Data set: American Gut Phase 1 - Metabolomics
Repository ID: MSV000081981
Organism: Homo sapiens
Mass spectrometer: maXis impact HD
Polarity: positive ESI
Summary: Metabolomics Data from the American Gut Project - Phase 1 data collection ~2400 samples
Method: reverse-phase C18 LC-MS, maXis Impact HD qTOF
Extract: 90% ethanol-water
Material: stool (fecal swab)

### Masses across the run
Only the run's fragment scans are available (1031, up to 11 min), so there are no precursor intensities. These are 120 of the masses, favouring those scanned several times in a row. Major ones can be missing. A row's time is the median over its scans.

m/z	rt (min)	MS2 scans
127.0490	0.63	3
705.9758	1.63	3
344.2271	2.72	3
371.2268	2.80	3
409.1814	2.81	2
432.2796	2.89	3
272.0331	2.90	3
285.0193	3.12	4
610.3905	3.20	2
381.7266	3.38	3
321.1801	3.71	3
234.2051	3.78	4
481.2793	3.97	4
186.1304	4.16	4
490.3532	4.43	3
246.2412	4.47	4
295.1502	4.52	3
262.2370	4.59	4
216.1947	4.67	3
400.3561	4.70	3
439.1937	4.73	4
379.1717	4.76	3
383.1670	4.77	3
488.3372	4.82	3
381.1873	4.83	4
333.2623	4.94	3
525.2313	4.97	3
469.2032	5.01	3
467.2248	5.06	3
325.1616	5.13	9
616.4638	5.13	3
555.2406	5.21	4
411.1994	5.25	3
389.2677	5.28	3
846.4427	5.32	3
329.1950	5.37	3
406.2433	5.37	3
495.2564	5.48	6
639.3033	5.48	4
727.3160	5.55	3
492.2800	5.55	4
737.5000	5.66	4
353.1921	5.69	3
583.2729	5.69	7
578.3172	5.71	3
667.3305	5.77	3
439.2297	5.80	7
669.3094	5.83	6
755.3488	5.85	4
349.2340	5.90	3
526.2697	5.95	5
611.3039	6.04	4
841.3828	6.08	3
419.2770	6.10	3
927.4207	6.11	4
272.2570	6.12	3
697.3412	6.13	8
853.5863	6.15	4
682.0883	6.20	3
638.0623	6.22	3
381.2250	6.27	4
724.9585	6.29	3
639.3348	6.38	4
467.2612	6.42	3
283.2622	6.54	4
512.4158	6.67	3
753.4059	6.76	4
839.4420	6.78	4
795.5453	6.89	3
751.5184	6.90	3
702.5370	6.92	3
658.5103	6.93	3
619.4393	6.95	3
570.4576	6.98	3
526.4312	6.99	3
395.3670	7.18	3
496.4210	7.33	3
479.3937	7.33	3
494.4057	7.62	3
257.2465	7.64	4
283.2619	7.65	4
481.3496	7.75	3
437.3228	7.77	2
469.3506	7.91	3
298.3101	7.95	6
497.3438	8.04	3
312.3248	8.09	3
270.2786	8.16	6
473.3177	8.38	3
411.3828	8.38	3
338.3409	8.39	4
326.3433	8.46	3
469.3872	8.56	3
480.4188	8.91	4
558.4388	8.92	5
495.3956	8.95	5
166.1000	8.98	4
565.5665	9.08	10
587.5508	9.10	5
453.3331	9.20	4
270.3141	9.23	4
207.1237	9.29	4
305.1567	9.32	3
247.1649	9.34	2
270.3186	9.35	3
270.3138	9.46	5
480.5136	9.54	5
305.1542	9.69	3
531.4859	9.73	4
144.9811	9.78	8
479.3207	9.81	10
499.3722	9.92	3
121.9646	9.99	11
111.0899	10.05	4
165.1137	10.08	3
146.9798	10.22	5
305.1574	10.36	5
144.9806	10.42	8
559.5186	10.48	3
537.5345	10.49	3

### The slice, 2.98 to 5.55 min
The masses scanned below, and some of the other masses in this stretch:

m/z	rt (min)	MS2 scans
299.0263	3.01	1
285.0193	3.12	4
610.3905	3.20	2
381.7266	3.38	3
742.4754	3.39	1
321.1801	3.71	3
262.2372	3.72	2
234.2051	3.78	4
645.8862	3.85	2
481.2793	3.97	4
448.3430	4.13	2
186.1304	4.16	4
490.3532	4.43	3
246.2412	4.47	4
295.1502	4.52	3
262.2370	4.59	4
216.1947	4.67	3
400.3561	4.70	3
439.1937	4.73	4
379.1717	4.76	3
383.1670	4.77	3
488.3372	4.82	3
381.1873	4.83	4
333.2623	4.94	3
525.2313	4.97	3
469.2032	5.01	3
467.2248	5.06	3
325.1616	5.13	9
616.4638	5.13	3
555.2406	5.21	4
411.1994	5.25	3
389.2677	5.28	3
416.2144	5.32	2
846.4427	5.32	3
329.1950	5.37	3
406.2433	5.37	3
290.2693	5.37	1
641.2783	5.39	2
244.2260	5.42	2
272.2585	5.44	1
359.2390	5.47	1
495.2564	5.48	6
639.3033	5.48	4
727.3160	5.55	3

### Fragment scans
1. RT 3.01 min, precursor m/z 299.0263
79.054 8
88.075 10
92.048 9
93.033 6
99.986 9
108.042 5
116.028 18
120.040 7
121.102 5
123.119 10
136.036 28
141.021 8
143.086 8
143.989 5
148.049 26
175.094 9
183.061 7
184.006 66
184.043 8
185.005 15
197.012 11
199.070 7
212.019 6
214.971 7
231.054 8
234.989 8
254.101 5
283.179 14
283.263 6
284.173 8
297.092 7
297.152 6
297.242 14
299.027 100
Likely formula C10H10N4O3S2 ([M+H]+, ion C10H11N4O3S2+).
Ranked candidates for C10H10N4O3S2 [M+H]+: Cc1nnc(NS(=O)(=O)c2ccc(NC=O)cc2)s1 (in silico) (0.13); 4-[(5-methyl-1,3,4-thiadiazol-2-yl)sulfamoyl]benzamide, Cc1nnc(NS(=O)(=O)c2ccc(C(N)=O)cc2)s1 (0.04); not listed (0.83)
Peak formulas, by exact mass: m/z 299.027 precursor; m/z 214.971 C7H5NO3S2+•; m/z 212.019 C9H10NOS2+; m/z 197.012 C6H5N4O2S+; m/z 184.043 C8H10NO2S+; m/z 184.006 C7H6NO3S+; m/z 148.049 C7H6N3O+; m/z 116.028 C3H6N3S+; m/z 93.033 C6H5O+; m/z 92.048 C6H6N+; m/z 79.054 C6H7+

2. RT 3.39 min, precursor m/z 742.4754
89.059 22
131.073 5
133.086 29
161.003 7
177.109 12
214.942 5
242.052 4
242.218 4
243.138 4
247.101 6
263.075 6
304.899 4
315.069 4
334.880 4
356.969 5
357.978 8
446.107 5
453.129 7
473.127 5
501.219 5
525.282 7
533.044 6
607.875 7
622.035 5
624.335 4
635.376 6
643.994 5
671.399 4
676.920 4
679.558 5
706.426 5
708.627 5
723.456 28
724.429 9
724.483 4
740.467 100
Fragments with one fitting formula: 133.086 C6H13O3+, 89.059 C4H9O2+. Often a marker: 133.086 (polyethylene glycol unit), 89.059 (polyethylene glycol unit); isomers are possible. Formula: undetermined. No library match.

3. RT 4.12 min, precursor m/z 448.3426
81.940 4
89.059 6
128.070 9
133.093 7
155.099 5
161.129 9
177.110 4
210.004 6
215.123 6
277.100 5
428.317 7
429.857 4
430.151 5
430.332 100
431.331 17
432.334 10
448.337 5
Composition C27H46NO4+; not identified further.
Peak formulas, by exact mass: m/z 448.337 precursor; m/z 430.332 C27H44NO3+; m/z 128.070 C6H10NO2+

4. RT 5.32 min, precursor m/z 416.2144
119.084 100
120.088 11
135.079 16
Best ion formula, uncertain: C17H30N5O7+. The call may need more than this one scan.
Peak formulas, by exact mass: m/z 135.079 C9H11O+; m/z 119.084 C9H11+

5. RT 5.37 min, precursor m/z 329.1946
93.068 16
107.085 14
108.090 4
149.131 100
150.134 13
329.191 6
Likely formula C17H28O6 ([M+H]+, ion C17H29O6+). A better scan would help confirm this.
Peak formulas, by exact mass: m/z 149.131 C11H17+; m/z 107.085 C8H11+

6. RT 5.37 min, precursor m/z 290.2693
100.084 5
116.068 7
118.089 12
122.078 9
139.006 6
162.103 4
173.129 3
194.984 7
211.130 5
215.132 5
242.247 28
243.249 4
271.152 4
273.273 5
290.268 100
Composition C16H36NO3+; not identified further. A better scan would help confirm this.

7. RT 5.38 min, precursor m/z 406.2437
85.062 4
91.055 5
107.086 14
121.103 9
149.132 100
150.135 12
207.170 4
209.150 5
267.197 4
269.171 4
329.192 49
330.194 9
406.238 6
Best ion formula, uncertain: C19H36NO8+. A better scan would help confirm this.
Peak formulas, by exact mass: m/z 149.132 C11H17+; m/z 107.086 C8H11+; m/z 91.055 C7H7+

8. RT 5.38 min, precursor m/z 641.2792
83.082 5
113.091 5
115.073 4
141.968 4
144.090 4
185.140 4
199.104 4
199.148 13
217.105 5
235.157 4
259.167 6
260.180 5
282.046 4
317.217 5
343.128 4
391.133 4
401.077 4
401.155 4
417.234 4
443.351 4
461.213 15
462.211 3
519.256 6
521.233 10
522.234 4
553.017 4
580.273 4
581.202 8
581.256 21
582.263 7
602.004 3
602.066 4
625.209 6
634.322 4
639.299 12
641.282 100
Mass differences fit C2H4O2 to 581.256, C6H12O6 to 461.213. Formula: undetermined. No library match.

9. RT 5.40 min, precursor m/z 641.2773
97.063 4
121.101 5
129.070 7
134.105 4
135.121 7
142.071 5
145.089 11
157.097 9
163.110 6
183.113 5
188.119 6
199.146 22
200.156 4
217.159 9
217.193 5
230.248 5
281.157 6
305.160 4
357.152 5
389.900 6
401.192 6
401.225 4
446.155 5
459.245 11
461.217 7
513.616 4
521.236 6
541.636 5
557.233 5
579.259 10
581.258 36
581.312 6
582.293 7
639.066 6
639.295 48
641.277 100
Best ion formula, uncertain: C29H46NaO14+. A better scan would help confirm this.

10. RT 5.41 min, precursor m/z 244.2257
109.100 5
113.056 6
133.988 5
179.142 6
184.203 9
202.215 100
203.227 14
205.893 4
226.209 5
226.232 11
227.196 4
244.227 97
[M+H]+ of C14H29NO2; a weak lead is N-lauroylethanolamine, CCCCCCCCCCCC(=O)NCCO or something close to it. A better scan would help confirm this.
Ranked candidates for C14H29NO2 [M+H]+: N-lauroylethanolamine, CCCCCCCCCCCC(=O)NCCO (0.35); not listed (0.65)
Peak formulas, by exact mass: m/z 244.227 precursor; m/z 202.215 C12H28NO+; m/z 109.100 C8H13+

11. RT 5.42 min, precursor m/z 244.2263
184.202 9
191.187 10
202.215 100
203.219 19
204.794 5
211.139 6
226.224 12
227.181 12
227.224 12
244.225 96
Best ion formula, uncertain: C14H30NO2+. A better scan would help confirm this.
Ranked candidates for C14H29NO2 [M+H]+: 9-amino-8-hydroxy-2,11-dimethyldodecan-5-one, CC(C)CCC(=O)CCC(O)C(N)CC(C)C (0.10); not listed (0.90)
Peak formulas, by exact mass: m/z 244.225 precursor; m/z 202.215 C12H28NO+

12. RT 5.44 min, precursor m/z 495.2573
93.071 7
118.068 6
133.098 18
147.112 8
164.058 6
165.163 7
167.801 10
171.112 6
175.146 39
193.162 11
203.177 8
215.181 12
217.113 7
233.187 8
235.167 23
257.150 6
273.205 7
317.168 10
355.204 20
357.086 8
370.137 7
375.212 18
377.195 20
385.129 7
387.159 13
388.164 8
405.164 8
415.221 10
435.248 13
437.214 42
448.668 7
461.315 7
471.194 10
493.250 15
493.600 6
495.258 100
Best ion formula, uncertain: C24H40NaO9+. A better scan would help confirm this.

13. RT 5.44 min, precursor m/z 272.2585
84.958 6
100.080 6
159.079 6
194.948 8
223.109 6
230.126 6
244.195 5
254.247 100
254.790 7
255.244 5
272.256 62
Likely formula C16H33NO2 ([M+H]+, ion C16H34NO2+). A better scan would help confirm this.
Peak formulas, by exact mass: m/z 272.256 precursor; m/z 254.247 C16H32NO+

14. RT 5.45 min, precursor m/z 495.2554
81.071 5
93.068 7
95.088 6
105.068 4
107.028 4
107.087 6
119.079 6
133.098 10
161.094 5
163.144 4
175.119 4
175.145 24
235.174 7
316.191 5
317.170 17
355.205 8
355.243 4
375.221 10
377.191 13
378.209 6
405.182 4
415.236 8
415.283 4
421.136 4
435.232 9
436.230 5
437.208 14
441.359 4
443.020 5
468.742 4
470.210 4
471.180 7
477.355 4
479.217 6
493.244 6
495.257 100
Best ion formula, uncertain: C24H40NaO9+. A better scan would help confirm this.

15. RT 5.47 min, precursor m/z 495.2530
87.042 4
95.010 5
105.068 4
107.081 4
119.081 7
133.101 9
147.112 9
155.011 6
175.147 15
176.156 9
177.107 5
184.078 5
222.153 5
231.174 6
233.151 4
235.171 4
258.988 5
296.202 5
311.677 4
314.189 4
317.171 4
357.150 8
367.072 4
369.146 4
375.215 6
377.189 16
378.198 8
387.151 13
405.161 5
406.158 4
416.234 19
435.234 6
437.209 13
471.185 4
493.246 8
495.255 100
Best ion formula, uncertain: C24H40NaO9+. A better scan would help confirm this.

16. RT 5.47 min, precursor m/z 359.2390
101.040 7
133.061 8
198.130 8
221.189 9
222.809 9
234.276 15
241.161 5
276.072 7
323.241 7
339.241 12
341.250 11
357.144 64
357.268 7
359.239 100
Best ion formula, uncertain: C17H36NaO6+. Another ion of the same compound would help confirm this.

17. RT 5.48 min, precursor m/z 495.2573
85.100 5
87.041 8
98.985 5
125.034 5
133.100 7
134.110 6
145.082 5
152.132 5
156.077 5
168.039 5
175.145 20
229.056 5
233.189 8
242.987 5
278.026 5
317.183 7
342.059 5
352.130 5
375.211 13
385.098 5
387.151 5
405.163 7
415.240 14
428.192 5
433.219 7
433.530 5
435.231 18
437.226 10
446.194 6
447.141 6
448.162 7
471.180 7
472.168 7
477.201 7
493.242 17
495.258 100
Best ion formula, uncertain: C24H40NaO9+. A better scan would help confirm this.

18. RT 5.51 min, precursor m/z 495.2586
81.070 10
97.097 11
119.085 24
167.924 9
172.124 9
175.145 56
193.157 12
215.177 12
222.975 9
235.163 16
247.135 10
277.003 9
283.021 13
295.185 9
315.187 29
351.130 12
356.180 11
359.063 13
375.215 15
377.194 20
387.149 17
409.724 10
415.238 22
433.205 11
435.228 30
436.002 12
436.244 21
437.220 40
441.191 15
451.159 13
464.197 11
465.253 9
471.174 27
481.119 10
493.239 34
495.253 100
Best ion formula, uncertain: C24H40NaO9+. A better scan would help confirm this.

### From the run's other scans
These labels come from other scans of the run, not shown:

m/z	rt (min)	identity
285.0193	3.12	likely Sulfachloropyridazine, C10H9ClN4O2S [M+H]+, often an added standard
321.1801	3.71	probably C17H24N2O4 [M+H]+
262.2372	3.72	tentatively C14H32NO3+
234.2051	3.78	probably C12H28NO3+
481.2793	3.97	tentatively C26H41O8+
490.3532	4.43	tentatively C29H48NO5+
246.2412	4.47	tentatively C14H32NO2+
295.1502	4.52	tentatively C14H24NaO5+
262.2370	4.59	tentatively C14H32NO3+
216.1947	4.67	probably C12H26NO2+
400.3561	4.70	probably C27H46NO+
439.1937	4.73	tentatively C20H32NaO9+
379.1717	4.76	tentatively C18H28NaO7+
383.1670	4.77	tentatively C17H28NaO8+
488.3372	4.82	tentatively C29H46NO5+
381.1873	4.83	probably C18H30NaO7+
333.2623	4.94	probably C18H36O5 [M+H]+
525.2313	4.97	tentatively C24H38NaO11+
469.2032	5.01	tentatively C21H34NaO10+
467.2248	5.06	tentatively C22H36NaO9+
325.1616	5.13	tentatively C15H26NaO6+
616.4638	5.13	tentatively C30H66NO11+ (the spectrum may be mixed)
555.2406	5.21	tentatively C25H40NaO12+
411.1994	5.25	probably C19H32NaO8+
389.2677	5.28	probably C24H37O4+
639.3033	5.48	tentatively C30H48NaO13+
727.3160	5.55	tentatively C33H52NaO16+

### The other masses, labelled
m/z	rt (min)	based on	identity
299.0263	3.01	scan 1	probably C10H10N4O3S2 [M+H]+
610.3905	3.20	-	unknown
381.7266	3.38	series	likely a PEG-type polymer or detergent, in a series 44.026 Da apart in neutral mass
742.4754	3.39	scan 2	unknown
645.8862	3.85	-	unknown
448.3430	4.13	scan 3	C27H46NO4+
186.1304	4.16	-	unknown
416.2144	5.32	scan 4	tentatively C17H30N5O7+
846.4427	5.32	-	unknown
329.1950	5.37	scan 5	probably C17H28O6 [M+H]+
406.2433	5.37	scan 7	tentatively C19H36NO8+
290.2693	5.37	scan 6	probably C16H36NO3+
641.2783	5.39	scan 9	tentatively C29H46NaO14+
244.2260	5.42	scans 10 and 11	tentatively N-lauroylethanolamine or an isomer, C14H29NO2 [M+H]+
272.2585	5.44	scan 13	probably C16H33NO2 [M+H]+
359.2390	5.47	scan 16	tentatively C17H36NaO6+
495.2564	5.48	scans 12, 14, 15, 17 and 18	tentatively C24H40NaO9+